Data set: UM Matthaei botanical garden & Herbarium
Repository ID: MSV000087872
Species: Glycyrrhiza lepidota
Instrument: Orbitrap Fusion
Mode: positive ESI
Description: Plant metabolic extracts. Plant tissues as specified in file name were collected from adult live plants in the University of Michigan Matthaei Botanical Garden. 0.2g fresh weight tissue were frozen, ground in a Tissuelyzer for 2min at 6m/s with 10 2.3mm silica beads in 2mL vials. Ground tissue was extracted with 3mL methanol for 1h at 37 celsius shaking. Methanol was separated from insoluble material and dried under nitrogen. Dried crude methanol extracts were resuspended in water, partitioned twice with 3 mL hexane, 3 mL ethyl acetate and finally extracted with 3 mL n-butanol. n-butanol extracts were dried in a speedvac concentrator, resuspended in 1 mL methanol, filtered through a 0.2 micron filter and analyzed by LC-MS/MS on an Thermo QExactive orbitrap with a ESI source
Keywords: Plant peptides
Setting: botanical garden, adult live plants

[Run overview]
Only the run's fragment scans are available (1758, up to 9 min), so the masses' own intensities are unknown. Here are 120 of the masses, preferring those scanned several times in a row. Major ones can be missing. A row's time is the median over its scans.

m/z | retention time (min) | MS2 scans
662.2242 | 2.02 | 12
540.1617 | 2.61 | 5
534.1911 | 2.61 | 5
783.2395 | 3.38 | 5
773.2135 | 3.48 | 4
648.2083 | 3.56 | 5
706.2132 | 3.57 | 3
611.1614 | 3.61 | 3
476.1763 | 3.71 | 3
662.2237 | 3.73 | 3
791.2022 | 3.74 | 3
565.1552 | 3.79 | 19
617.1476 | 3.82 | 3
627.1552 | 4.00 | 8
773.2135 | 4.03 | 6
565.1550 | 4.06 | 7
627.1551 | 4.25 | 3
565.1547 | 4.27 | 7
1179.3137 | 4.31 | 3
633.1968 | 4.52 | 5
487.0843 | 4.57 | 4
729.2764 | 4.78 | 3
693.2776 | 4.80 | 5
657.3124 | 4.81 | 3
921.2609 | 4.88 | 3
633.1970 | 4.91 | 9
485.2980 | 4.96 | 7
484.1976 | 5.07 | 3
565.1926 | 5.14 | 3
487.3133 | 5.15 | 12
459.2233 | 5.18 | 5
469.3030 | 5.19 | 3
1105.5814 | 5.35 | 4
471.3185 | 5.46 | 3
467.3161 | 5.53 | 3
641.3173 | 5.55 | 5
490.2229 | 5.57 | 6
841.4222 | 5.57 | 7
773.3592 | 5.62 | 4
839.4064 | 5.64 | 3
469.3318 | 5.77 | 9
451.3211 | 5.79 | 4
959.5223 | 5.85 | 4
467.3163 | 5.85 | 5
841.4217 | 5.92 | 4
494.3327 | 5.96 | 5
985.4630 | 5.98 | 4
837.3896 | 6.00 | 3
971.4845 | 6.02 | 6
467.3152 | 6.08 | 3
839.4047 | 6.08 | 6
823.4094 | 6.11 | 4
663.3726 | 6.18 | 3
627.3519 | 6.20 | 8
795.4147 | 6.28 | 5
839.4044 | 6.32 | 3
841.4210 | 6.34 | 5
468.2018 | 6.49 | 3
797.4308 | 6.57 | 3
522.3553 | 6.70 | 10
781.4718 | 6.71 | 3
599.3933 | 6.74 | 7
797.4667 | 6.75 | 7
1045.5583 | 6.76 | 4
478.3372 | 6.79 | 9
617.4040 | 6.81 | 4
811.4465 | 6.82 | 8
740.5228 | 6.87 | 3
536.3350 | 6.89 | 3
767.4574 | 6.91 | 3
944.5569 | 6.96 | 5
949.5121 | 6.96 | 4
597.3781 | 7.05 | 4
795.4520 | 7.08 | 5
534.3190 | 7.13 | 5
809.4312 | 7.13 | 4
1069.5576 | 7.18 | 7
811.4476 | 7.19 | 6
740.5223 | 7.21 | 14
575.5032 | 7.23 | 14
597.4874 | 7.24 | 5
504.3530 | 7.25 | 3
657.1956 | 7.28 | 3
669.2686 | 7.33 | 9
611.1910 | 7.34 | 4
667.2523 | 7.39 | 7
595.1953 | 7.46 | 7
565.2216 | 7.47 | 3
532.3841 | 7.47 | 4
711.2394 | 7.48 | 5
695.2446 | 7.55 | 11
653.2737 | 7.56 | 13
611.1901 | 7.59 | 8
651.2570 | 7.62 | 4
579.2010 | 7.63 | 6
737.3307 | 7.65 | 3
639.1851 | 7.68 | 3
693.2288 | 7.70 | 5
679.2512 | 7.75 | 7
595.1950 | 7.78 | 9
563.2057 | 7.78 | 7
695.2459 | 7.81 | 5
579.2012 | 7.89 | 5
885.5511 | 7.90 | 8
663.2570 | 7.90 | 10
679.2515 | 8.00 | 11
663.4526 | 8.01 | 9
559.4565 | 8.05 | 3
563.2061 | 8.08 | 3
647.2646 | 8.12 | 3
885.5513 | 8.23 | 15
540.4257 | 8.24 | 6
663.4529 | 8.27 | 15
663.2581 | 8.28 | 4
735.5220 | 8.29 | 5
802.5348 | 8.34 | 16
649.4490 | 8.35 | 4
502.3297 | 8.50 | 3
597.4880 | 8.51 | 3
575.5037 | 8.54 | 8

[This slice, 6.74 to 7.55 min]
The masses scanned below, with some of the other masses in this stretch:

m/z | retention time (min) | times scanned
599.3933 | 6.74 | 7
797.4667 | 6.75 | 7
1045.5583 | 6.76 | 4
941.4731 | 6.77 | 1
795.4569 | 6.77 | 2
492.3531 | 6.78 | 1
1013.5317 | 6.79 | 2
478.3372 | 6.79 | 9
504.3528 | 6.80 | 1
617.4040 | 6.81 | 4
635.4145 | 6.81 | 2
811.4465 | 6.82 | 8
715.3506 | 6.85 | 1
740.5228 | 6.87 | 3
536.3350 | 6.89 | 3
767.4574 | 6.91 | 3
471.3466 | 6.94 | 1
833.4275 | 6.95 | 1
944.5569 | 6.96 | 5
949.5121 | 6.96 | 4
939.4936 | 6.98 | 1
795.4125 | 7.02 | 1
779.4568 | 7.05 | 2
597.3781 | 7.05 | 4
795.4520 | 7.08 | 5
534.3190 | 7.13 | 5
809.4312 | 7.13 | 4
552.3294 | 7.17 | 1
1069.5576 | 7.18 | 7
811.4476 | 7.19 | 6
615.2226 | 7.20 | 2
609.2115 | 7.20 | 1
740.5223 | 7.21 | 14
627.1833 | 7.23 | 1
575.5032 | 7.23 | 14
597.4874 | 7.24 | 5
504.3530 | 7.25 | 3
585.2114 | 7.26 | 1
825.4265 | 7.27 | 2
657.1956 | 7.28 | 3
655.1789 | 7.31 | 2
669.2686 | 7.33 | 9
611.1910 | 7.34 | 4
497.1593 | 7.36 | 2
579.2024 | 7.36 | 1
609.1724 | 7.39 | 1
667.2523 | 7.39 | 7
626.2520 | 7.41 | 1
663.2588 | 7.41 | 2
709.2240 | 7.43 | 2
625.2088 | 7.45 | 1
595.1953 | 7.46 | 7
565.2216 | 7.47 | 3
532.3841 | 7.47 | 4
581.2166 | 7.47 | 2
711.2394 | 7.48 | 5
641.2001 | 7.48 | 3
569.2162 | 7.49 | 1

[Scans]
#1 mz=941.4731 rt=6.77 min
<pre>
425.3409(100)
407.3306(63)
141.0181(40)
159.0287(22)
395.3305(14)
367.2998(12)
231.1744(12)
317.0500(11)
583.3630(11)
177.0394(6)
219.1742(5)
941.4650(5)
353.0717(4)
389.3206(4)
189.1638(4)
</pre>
Best ion formula, uncertain: C47H73O19+. Estimated probability 0.81.
Assigned peaks: 141.0181 C6H5O4+; 159.0287 C6H7O5+; 177.0394 C6H9O6+; 189.1638 C14H21+; 219.1742 C15H23O+; 231.1744 C16H23O+; 317.0500 C12H13O10+; 353.0717 C12H17O12+; 367.2998 C26H39O+; 389.3206 C29H41+; 395.3305 C28H43O+; 407.3306 C29H43O+; 425.3409 C29H45O2+; 583.3630 C35H51O7+; 941.4650 C47H73O19+ (precursor)

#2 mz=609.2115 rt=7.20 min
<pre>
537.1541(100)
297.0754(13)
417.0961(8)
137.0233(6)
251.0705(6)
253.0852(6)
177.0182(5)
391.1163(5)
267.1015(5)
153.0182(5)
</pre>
Ranked ion formulas (unconfirmed): C36H33O9+, score 0.15.

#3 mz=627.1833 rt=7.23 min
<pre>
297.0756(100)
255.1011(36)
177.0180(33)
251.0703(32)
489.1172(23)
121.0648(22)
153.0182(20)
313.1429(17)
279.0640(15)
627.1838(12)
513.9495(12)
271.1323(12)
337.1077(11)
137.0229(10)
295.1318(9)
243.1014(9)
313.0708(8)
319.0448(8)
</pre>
Ranked ion formulas (unconfirmed): C28H36O14P+, score 0.13.

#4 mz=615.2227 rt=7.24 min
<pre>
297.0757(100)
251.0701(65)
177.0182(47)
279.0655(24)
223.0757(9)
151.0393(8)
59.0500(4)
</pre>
Ranked ion formulas (unconfirmed): C23H39N2O17+, score 0.18; C35H35O10+, score 0.12.

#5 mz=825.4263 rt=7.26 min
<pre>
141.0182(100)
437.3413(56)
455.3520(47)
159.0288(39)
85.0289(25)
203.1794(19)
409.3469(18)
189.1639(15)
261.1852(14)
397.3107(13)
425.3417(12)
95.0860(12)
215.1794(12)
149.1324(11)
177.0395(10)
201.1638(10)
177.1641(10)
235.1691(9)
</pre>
Likely formula C42H64O16 ([M+H]+, ion C42H65O16+). Estimated probability 0.99. Likely class: Prenol lipids.
Assigned peaks: 85.0289 C4H5O2+; 95.0860 C7H11+; 141.0182 C6H5O4+; 149.1324 C11H17+; 159.0288 C6H7O5+; 177.0395 C6H9O6+; 177.1641 C13H21+; 189.1639 C14H21+; 201.1638 C15H21+; 203.1794 C15H23+; 215.1794 C16H23+; 235.1691 C15H23O2+; 261.1852 C17H25O2+; 397.3107 C27H41O2+; 409.3469 C29H45O+; 425.3417 C29H45O2+; 437.3413 C30H45O2+; 455.3520 C30H47O3+

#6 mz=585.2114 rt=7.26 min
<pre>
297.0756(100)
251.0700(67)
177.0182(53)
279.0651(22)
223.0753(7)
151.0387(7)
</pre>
Ranked ion formulas (unconfirmed): C34H33O9+, score 0.20.

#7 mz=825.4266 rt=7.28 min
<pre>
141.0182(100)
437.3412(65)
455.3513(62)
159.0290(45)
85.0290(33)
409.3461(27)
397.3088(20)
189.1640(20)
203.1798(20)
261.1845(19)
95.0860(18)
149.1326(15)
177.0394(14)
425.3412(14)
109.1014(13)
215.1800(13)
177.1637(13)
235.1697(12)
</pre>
Likely formula C42H64O16 ([M+H]+, ion C42H65O16+). Estimated probability 0.99. Likely class: Prenol lipids.
Assigned peaks: 85.0290 C4H5O2+; 95.0860 C7H11+; 109.1014 C8H13+; 141.0182 C6H5O4+; 149.1326 C11H17+; 159.0290 C6H7O5+; 177.0394 C6H9O6+; 177.1637 C13H21+; 189.1640 C14H21+; 203.1798 C15H23+; 215.1800 C16H23+; 235.1697 C15H23O2+; 261.1845 C17H25O2+; 397.3088 C27H41O2+; 409.3461 C29H45O+; 425.3412 C29H45O2+; 437.3412 C30H45O2+; 455.3513 C30H47O3+

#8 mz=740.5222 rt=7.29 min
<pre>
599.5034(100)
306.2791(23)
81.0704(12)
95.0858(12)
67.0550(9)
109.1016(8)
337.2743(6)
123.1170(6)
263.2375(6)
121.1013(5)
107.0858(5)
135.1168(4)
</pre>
PE 36:4, C41H74NO8P, [M+H]+; phosphatidylethanolamine by its class-specific fragments. Sum composition; the individual chains are not resolved.
Assigned peaks: 67.0550 C5H7+; 81.0704 C6H9+; 95.0858 C7H11+; 107.0858 C8H11+; 109.1016 C8H13+; 121.1013 C9H13+; 123.1170 C9H15+; 135.1168 C10H15+; 263.2375 C18H31O+; 306.2791 C20H36NO+; 337.2743 C21H37O3+; 599.5034 C39H67O4+

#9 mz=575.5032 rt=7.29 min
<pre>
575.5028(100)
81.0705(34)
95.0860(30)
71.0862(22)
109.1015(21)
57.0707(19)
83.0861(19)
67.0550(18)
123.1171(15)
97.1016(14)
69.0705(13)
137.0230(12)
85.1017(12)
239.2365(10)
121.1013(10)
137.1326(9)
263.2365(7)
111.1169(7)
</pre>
Likely formula C37H68O5 ([M+H-H2O]+, ion C37H67O4+). Estimated probability 0.94. Likely class: Glycerolipids.
Assigned peaks: 57.0707 C4H9+; 67.0550 C5H7+; 69.0705 C5H9+; 71.0862 C5H11+; 81.0705 C6H9+; 83.0861 C6H11+; 85.1017 C6H13+; 95.0860 C7H11+; 97.1016 C7H13+; 109.1015 C8H13+; 111.1169 C8H15+; 121.1013 C9H13+; 123.1171 C9H15+; 137.0230 C7H5O3+; 137.1326 C10H17+; 239.2365 C16H31O+; 263.2365 C18H31O+; 575.5028 C37H67O4+ (precursor)

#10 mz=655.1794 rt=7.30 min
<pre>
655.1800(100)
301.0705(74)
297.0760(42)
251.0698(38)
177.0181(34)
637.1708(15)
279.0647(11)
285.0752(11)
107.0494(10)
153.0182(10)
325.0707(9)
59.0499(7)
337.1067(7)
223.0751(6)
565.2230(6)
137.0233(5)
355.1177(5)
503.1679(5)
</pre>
Best ion formula, uncertain: C34H32NaO12+. This ion alone may not settle the call. Estimated probability 0.73.
Assigned peaks: 59.0499 C3H7O+; 107.0494 C7H7O+; 137.0233 C7H5O3+; 153.0182 C7H5O4+; 177.0181 C9H5O4+; 223.0751 C15H11O2+; 251.0698 C16H11O3+; 297.0760 C17H13O5+; 301.0705 C16H13O6+; 325.0707 C18H13O6+; 355.1177 C20H19O6+; 637.1708 C34H30NaO11+; 655.1800 C34H32NaO12+ (precursor)

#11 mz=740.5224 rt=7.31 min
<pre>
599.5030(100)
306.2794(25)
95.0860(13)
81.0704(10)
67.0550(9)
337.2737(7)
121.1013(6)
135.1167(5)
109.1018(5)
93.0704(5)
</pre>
Fragments are those of a phosphatidylethanolamine. Mass fits PE 36:4, C41H74NO8P, as [M+H]+.
Assigned peaks: 67.0550 C5H7+; 81.0704 C6H9+; 93.0704 C7H9+; 95.0860 C7H11+; 109.1018 C8H13+; 121.1013 C9H13+; 135.1167 C10H15+; 306.2794 C20H36NO+; 337.2737 C21H37O3+; 599.5030 C39H67O4+

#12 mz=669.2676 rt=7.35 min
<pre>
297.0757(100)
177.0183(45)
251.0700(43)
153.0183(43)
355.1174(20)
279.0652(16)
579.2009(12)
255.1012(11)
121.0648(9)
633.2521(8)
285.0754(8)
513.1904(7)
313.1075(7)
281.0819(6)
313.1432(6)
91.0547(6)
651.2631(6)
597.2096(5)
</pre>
Low-mass fragments fit 91.0547 C7H7+. Ranked ion formulas (unconfirmed): C39H41O10+, score 0.15.

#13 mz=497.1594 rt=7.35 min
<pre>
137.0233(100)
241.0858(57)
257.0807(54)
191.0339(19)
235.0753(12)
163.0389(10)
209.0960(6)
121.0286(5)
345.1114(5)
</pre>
Ranked ion formulas (unconfirmed): C30H25O7+, score 0.19.

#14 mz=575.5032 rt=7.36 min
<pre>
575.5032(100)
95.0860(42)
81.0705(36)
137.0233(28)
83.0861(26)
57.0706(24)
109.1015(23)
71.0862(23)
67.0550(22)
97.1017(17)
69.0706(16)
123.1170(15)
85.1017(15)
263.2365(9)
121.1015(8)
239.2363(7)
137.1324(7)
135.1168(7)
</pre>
Likely formula C37H68O5 ([M+H-H2O]+, ion C37H67O4+). Estimated probability 0.88. Likely class: Glycerolipids.
Assigned peaks: 57.0706 C4H9+; 67.0550 C5H7+; 69.0706 C5H9+; 71.0862 C5H11+; 81.0705 C6H9+; 83.0861 C6H11+; 85.1017 C6H13+; 95.0860 C7H11+; 97.1017 C7H13+; 109.1015 C8H13+; 121.1015 C9H13+; 123.1170 C9H15+; 135.1168 C10H15+; 137.0233 C7H5O3+; 137.1324 C10H17+; 239.2363 C16H31O+; 263.2365 C18H31O+; 575.5032 C37H67O4+ (precursor)

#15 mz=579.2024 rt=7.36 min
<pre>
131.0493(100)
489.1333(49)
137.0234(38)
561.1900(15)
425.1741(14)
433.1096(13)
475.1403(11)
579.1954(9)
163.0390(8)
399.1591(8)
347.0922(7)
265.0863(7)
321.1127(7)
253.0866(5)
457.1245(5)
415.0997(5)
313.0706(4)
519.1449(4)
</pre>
Likely formula C35H30O8 ([M+H]+, ion C35H31O8+). Estimated probability 0.92.
Assigned peaks: 131.0493 C9H7O+; 137.0234 C7H5O3+; 163.0390 C9H7O3+; 253.0866 C16H13O3+; 265.0863 C17H13O3+; 313.0706 C17H13O6+; 321.1127 C20H17O4+; 347.0922 C21H15O5+; 399.1591 C26H23O4+; 425.1741 C28H25O4+; 433.1096 C28H17O5+; 475.1403 C27H23O8+; 489.1333 C31H21O6+; 519.1449 C32H23O7+; 561.1900 C35H29O7+; 579.1954 C35H31O8+ (precursor)

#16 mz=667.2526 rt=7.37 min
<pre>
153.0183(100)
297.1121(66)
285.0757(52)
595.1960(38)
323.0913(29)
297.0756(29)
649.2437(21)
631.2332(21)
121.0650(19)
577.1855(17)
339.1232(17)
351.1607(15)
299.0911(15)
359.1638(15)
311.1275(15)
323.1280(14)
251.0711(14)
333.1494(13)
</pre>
Best ion formula, uncertain: C39H39O10+. Estimated probability 0.63.
Assigned peaks: 121.0650 C8H9O+; 153.0183 C7H5O4+; 251.0711 C16H11O3+; 285.0757 C16H13O5+; 297.0756 C17H13O5+; 297.1121 C18H17O4+; 299.0911 C17H15O5+; 311.1275 C19H19O4+; 323.0913 C19H15O5+; 323.1280 C20H19O4+; 333.1494 C22H21O3+; 339.1232 C20H19O5+; 351.1607 C22H23O4+; 359.1638 C24H23O3+; 577.1855 C35H29O8+; 595.1960 C35H31O9+; 631.2332 C39H35O8+; 649.2437 C39H37O9+

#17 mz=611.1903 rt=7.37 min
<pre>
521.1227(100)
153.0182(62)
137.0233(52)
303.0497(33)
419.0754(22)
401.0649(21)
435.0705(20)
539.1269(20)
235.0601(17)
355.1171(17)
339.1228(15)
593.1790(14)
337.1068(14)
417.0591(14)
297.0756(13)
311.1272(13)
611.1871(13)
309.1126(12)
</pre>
Best ion formula, uncertain: C35H31O10+. Estimated probability 0.63.
Assigned peaks: 137.0233 C7H5O3+; 153.0182 C7H5O4+; 235.0601 C12H11O5+; 297.0756 C17H13O5+; 303.0497 C15H11O7+; 309.1126 C19H17O4+; 311.1272 C19H19O4+; 337.1068 C20H17O5+; 339.1228 C20H19O5+; 355.1171 C20H19O6+; 401.0649 C23H13O7+; 417.0591 C23H13O8+; 419.0754 C23H15O8+; 435.0705 C23H15O9+; 521.1227 C31H21O8+; 593.1790 C35H29O9+; 611.1871 C35H31O10+ (precursor)

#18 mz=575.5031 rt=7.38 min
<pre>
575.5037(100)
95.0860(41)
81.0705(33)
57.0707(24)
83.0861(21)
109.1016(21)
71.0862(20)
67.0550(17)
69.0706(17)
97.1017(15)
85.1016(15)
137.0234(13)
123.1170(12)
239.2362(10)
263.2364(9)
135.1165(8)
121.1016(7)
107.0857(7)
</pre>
Likely formula C37H68O5 ([M+H-H2O]+, ion C37H67O4+). Estimated probability 0.95. Likely class: Glycerolipids.
Assigned peaks: 57.0707 C4H9+; 67.0550 C5H7+; 69.0706 C5H9+; 71.0862 C5H11+; 81.0705 C6H9+; 83.0861 C6H11+; 85.1016 C6H13+; 95.0860 C7H11+; 97.1017 C7H13+; 107.0857 C8H11+; 109.1016 C8H13+; 121.1016 C9H13+; 123.1170 C9H15+; 135.1165 C10H15+; 137.0234 C7H5O3+; 239.2362 C16H31O+; 263.2364 C18H31O+; 575.5037 C37H67O4+ (precursor)

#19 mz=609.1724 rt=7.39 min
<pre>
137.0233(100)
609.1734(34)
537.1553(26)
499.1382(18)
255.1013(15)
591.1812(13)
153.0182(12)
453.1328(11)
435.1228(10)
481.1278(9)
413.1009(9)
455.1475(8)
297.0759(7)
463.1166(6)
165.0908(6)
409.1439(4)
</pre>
Ranked ion formulas (unconfirmed): C28H34O13P+, score 0.09.

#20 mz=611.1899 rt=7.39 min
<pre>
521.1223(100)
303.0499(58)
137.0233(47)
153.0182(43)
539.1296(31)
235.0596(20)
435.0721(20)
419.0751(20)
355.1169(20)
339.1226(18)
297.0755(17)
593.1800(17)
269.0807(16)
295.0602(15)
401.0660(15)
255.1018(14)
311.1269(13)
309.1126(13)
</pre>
Best ion formula, uncertain: C35H31O10+. Estimated probability 0.63.
Assigned peaks: 137.0233 C7H5O3+; 153.0182 C7H5O4+; 235.0596 C12H11O5+; 255.1018 C16H15O3+; 269.0807 C16H13O4+; 295.0602 C17H11O5+; 297.0755 C17H13O5+; 303.0499 C15H11O7+; 309.1126 C19H17O4+; 311.1269 C19H19O4+; 339.1226 C20H19O5+; 355.1169 C20H19O6+; 401.0660 C23H13O7+; 419.0751 C23H15O8+; 435.0721 C23H15O9+; 521.1223 C31H21O8+; 593.1800 C35H29O9+

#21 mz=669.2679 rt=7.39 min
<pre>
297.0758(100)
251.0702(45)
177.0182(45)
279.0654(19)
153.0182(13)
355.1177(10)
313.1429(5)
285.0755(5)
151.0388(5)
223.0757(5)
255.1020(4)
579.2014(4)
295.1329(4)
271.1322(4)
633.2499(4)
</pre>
Ranked ion formulas (unconfirmed): C39H41O10+, score 0.58. If right, neutral C39H40O10, [M+H]+. Under C39H41O10+: fragment formulas: 633.2499 C39H37O8+, 579.2014 C35H31O8+, 355.1177 C20H19O6+, 313.1429 C19H21O4+, 297.0758 C17H13O5+, 295.1329 C19H19O3+, 285.0755 C16H13O5+, 279.0654 C17H11O4+, 271.1322 C17H19O3+, 255.1020 C16H15O3+, 251.0702 C16H11O3+, 223.0757 C15H11O2+, 177.0182 C9H5O4+, 153.0182 C7H5O4+, 151.0388 C8H7O3+.

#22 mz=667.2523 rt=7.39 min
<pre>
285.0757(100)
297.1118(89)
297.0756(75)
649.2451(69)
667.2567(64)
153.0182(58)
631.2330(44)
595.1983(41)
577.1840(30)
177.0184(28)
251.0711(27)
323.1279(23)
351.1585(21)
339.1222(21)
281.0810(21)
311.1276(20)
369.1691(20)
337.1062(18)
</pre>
Best ion formula, uncertain: C39H39O10+. Estimated probability 0.63.
Assigned peaks: 153.0182 C7H5O4+; 177.0184 C9H5O4+; 251.0711 C16H11O3+; 281.0810 C17H13O4+; 285.0757 C16H13O5+; 297.0756 C17H13O5+; 297.1118 C18H17O4+; 311.1276 C19H19O4+; 323.1279 C20H19O4+; 337.1062 C20H17O5+; 339.1222 C20H19O5+; 351.1585 C22H23O4+; 369.1691 C22H25O5+; 577.1840 C35H29O8+; 595.1983 C35H31O9+; 631.2330 C39H35O8+; 649.2451 C39H37O9+; 667.2567 C39H39O10+ (precursor)

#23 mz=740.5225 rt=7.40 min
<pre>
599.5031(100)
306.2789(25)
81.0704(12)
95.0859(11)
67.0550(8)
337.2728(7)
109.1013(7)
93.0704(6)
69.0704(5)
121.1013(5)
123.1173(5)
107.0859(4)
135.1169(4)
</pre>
Lipid: PE 36:4 (C41H74NO8P, [M+H]+). Only the total of carbons and double bonds is known.
Assigned peaks: 67.0550 C5H7+; 69.0704 C5H9+; 81.0704 C6H9+; 93.0704 C7H9+; 95.0859 C7H11+; 107.0859 C8H11+; 109.1013 C8H13+; 121.1013 C9H13+; 123.1173 C9H15+; 135.1169 C10H15+; 306.2789 C20H36NO+; 337.2728 C21H37O3+; 599.5031 C39H67O4+

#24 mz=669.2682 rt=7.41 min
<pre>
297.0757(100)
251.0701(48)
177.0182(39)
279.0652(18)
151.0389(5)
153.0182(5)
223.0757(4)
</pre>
Ranked ion formulas (unconfirmed): C39H41O10+, score 0.59; C27H45N2O17+, score 0.25. If right, neutral C39H40O10, [M+H]+. Under C39H41O10+: peaks explained: 297.0757 C17H13O5+, 279.0652 C17H11O4+, 251.0701 C16H11O3+, 223.0757 C15H11O2+, 177.0182 C9H5O4+, 153.0182 C7H5O4+, 151.0389 C8H7O3+.

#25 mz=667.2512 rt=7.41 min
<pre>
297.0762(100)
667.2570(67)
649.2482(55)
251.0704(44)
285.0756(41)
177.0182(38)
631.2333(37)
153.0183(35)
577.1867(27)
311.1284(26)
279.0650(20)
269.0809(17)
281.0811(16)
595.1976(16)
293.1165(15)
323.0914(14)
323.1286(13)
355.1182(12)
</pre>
Best ion formula, uncertain: C39H39O10+. Estimated probability 0.63.
Assigned peaks: 153.0183 C7H5O4+; 177.0182 C9H5O4+; 251.0704 C16H11O3+; 269.0809 C16H13O4+; 279.0650 C17H11O4+; 281.0811 C17H13O4+; 285.0756 C16H13O5+; 293.1165 C19H17O3+; 297.0762 C17H13O5+; 311.1284 C19H19O4+; 323.0914 C19H15O5+; 323.1286 C20H19O4+; 355.1182 C20H19O6+; 577.1867 C35H29O8+; 595.1976 C35H31O9+; 631.2333 C39H35O8+; 667.2570 C39H39O10+ (precursor)

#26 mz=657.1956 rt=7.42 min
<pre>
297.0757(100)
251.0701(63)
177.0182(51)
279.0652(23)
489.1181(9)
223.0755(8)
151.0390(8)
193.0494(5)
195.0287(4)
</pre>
Best ion formula, uncertain: C36H33O12+. Estimated probability 0.51.
Assigned peaks: 151.0390 C8H7O3+; 177.0182 C9H5O4+; 193.0494 C10H9O4+; 195.0287 C9H7O5+; 223.0755 C15H11O2+; 251.0701 C16H11O3+; 279.0652 C17H11O4+; 297.0757 C17H13O5+; 489.1181 C27H21O9+

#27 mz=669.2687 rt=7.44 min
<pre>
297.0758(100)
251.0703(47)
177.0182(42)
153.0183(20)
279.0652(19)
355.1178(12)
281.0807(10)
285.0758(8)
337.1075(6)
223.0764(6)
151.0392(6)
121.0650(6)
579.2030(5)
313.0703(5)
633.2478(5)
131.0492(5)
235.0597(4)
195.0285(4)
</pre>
Ranked ion formulas (unconfirmed): C39H41O10+, score 0.61; C27H45N2O17+, score 0.35. If right, neutral C39H40O10, [M+H]+. Under C39H41O10+: assigned product ions: 633.2478 C39H37O8+, 579.2030 C35H31O8+, 355.1178 C20H19O6+, 337.1075 C20H17O5+, 313.0703 C17H13O6+, 297.0758 C17H13O5+, 285.0758 C16H13O5+, 281.0807 C17H13O4+, 279.0652 C17H11O4+, 251.0703 C16H11O3+, 235.0597 C12H11O5+, 223.0764 C15H11O2+, 195.0285 C9H7O5+, 177.0182 C9H5O4+, 153.0183 C7H5O4+, 151.0392 C8H7O3+, 131.0492 C9H7O+, 121.0650 C8H9O+.

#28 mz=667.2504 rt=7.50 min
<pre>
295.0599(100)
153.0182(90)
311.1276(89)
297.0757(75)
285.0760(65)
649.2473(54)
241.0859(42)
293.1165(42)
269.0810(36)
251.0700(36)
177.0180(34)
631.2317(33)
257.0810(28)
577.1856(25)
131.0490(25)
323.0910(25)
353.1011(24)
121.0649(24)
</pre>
Best ion formula, uncertain: C39H39O10+. Estimated probability 0.63.
Assigned peaks: 121.0649 C8H9O+; 131.0490 C9H7O+; 153.0182 C7H5O4+; 177.0180 C9H5O4+; 241.0859 C15H13O3+; 251.0700 C16H11O3+; 257.0810 C15H13O4+; 269.0810 C16H13O4+; 285.0760 C16H13O5+; 293.1165 C19H17O3+; 295.0599 C17H11O5+; 297.0757 C17H13O5+; 311.1276 C19H19O4+; 323.0910 C19H15O5+; 353.1011 C20H17O6+; 577.1856 C35H29O8+; 631.2317 C39H35O8+; 649.2473 C39H37O9+

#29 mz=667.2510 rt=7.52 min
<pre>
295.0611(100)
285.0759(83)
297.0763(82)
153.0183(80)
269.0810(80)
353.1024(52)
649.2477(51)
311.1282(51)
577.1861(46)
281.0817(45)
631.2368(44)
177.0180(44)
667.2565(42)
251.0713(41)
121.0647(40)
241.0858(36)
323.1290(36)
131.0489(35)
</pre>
Best ion formula, uncertain: C39H39O10+. Estimated probability 0.63.
Assigned peaks: 121.0647 C8H9O+; 131.0489 C9H7O+; 153.0183 C7H5O4+; 177.0180 C9H5O4+; 241.0858 C15H13O3+; 251.0713 C16H11O3+; 269.0810 C16H13O4+; 281.0817 C17H13O4+; 285.0759 C16H13O5+; 295.0611 C17H11O5+; 297.0763 C17H13O5+; 311.1282 C19H19O4+; 323.1290 C20H19O4+; 353.1024 C20H17O6+; 577.1861 C35H29O8+; 631.2368 C39H35O8+; 649.2477 C39H37O9+; 667.2565 C39H39O10+ (precursor)

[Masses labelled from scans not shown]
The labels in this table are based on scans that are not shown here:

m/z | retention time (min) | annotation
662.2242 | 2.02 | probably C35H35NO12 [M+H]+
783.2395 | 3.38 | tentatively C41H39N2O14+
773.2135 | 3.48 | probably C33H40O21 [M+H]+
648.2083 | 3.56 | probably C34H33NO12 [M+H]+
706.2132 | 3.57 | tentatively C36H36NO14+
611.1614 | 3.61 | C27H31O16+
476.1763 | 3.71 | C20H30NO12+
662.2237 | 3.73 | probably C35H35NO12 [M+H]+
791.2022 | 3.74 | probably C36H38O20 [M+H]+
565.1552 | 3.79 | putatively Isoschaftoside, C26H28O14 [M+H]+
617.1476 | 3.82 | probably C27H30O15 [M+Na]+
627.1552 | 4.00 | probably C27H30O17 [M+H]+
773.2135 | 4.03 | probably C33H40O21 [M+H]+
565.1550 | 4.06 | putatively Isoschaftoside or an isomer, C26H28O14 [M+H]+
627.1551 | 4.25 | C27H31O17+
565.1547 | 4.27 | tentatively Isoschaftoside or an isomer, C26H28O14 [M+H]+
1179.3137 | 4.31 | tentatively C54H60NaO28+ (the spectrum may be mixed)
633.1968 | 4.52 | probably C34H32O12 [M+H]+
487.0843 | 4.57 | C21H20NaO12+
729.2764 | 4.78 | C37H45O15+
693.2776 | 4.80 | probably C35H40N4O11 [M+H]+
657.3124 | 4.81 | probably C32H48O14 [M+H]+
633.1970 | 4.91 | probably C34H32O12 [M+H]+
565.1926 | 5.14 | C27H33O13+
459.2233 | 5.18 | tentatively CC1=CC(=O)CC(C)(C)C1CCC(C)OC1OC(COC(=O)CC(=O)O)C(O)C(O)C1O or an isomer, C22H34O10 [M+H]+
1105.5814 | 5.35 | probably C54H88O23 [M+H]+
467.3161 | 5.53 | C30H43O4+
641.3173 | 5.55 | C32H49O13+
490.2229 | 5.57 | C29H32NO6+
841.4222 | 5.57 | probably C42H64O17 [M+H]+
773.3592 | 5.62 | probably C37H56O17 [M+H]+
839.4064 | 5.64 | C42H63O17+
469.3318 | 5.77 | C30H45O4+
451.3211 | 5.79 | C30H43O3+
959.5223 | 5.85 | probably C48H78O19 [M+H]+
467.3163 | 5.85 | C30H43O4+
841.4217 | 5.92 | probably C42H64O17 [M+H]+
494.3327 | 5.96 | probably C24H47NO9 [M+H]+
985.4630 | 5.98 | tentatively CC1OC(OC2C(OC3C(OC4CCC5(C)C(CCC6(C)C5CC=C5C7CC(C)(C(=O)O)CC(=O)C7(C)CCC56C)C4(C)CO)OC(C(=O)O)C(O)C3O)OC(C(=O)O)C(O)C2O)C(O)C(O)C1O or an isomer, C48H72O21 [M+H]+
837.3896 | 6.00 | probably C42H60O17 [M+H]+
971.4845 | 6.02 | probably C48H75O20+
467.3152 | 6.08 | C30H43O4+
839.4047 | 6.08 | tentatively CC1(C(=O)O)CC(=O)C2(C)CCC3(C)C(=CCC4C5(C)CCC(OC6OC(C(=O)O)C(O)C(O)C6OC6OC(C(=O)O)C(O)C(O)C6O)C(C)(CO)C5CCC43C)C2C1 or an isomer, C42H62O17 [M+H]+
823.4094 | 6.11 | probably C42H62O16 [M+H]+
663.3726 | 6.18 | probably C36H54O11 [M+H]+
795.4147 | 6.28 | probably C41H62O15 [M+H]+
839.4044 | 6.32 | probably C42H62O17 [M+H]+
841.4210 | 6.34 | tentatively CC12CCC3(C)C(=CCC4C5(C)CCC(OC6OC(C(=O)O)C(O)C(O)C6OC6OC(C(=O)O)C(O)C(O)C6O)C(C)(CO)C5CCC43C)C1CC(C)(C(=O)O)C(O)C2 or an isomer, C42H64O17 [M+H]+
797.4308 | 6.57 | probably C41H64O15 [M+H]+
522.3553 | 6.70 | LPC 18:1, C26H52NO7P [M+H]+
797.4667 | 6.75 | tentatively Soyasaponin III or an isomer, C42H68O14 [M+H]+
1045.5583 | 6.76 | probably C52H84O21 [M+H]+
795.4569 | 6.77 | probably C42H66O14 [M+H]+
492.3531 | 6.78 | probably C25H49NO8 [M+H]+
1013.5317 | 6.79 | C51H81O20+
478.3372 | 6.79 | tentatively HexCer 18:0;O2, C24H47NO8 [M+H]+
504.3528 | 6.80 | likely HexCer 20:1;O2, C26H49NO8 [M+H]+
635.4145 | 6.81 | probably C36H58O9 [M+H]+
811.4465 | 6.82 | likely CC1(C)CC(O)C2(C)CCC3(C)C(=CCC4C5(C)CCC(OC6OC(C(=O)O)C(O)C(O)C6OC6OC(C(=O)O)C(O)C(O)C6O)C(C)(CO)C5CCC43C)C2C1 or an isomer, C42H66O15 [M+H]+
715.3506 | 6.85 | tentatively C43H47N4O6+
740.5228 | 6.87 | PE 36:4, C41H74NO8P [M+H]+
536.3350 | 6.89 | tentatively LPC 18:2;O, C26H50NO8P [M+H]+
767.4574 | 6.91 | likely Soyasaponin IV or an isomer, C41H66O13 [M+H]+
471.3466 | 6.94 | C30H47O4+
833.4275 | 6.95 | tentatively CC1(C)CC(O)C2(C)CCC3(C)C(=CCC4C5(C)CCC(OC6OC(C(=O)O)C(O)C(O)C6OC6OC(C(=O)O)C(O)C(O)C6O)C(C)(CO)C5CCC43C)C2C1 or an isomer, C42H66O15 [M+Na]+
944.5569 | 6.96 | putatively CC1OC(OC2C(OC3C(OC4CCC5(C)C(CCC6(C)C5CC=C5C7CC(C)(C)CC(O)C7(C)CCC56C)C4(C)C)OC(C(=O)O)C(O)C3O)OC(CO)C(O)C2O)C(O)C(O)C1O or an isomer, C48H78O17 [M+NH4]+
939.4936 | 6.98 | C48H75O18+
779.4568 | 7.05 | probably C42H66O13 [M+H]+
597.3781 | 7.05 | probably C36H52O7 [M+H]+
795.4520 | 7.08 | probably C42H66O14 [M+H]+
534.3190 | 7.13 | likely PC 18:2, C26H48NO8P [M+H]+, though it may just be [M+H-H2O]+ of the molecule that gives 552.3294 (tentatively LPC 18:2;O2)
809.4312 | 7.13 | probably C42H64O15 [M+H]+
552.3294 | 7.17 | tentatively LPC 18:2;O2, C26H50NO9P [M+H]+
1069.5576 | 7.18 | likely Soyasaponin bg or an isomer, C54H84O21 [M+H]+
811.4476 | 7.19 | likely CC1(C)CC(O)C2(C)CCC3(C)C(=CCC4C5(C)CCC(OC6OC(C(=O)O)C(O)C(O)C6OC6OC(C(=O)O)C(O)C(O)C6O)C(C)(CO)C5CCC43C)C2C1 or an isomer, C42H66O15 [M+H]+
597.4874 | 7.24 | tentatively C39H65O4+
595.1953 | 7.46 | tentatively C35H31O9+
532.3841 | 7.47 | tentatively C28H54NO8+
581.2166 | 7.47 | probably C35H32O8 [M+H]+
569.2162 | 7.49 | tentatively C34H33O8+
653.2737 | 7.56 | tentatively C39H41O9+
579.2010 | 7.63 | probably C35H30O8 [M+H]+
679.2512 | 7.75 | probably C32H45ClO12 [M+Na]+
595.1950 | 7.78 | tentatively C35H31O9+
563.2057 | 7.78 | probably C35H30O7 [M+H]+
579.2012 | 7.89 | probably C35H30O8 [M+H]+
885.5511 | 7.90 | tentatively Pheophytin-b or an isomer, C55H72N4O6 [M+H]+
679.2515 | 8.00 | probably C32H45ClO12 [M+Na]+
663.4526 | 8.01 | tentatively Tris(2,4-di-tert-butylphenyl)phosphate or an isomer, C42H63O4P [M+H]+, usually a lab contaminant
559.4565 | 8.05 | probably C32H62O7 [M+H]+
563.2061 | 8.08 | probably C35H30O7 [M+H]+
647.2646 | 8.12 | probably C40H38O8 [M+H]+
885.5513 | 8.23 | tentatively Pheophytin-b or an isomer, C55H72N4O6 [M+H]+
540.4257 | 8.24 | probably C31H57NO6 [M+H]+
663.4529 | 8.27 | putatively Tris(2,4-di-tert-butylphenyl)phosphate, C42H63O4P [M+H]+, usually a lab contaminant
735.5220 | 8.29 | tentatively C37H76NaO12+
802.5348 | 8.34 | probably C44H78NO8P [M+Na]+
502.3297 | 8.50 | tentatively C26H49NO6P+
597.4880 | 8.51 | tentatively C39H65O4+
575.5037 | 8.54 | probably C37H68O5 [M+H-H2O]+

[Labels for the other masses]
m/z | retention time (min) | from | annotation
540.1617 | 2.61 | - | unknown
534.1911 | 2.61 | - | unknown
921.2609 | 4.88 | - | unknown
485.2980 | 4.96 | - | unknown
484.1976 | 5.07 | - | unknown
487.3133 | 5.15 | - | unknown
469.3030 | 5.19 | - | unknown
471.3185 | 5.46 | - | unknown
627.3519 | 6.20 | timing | probably [M+H-2H2O]+ of the molecule that gives 663.3726 (C36H54O11)
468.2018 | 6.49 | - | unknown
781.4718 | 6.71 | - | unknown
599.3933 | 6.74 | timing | probably [M+H-2H2O]+ of the molecule that gives 635.4145 (C36H58O9)
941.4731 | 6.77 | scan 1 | tentatively C47H73O19+
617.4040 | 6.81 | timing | probably [M+H-H2O]+ of the molecule that gives 635.4145 (C36H58O9)
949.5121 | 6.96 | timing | probably [M+Na]+ of the molecule that gives 944.5569 (C48H78O17)
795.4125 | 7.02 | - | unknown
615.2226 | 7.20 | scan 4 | unknown
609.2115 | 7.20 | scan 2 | unknown
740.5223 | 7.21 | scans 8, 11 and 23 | PE 36:4, C41H74NO8P [M+H]+
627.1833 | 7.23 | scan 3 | unknown
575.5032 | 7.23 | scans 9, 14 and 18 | probably C37H68O5 [M+H-H2O]+
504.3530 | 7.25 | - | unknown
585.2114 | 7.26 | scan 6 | unknown
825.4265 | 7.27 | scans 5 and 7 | probably C42H64O16 [M+H]+
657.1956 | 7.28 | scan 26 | tentatively C36H33O12+
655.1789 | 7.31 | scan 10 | tentatively C34H32NaO12+
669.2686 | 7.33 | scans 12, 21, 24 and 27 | unknown
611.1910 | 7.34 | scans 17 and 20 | tentatively C35H31O10+
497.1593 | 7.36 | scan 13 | unknown
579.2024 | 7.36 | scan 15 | probably C35H30O8 [M+H]+
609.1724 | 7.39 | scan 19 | unknown
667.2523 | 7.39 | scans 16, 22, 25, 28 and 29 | tentatively C39H39O10+
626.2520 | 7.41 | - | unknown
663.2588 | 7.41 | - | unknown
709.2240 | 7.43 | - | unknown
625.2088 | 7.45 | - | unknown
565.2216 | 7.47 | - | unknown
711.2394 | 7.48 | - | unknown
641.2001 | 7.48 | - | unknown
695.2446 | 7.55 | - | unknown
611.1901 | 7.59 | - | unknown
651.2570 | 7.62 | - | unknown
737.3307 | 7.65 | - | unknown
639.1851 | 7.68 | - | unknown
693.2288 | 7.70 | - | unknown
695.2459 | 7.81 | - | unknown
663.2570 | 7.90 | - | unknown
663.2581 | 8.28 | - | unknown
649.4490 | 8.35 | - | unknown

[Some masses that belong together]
- At 6.18 min, 2 masses probably come from one molecule, C36H54O11: 663.3726 [M+H]+ and 627.3519 [M+H-2H2O]+.
- At 6.81 min, 3 masses probably come from one molecule, C36H58O9: 635.4145 [M+H]+, 617.4040 [M+H-H2O]+ and 599.3933 [M+H-2H2O]+.
- At 6.96 min, 2 masses probably come from one molecule, putatively CC1OC(OC2C(OC3C(OC4CCC5(C)C(CCC6(C)C5CC=C5C7CC(C)(C)CC(O)C7(C)CCC56C)C4(C)C)OC(C(=O)O)C(O)C3O)OC(CO)C(O)C2O)C(O)C(O)C1O or an isomer (C48H78O17): 944.5569 [M+NH4]+ and 949.5121 [M+Na]+.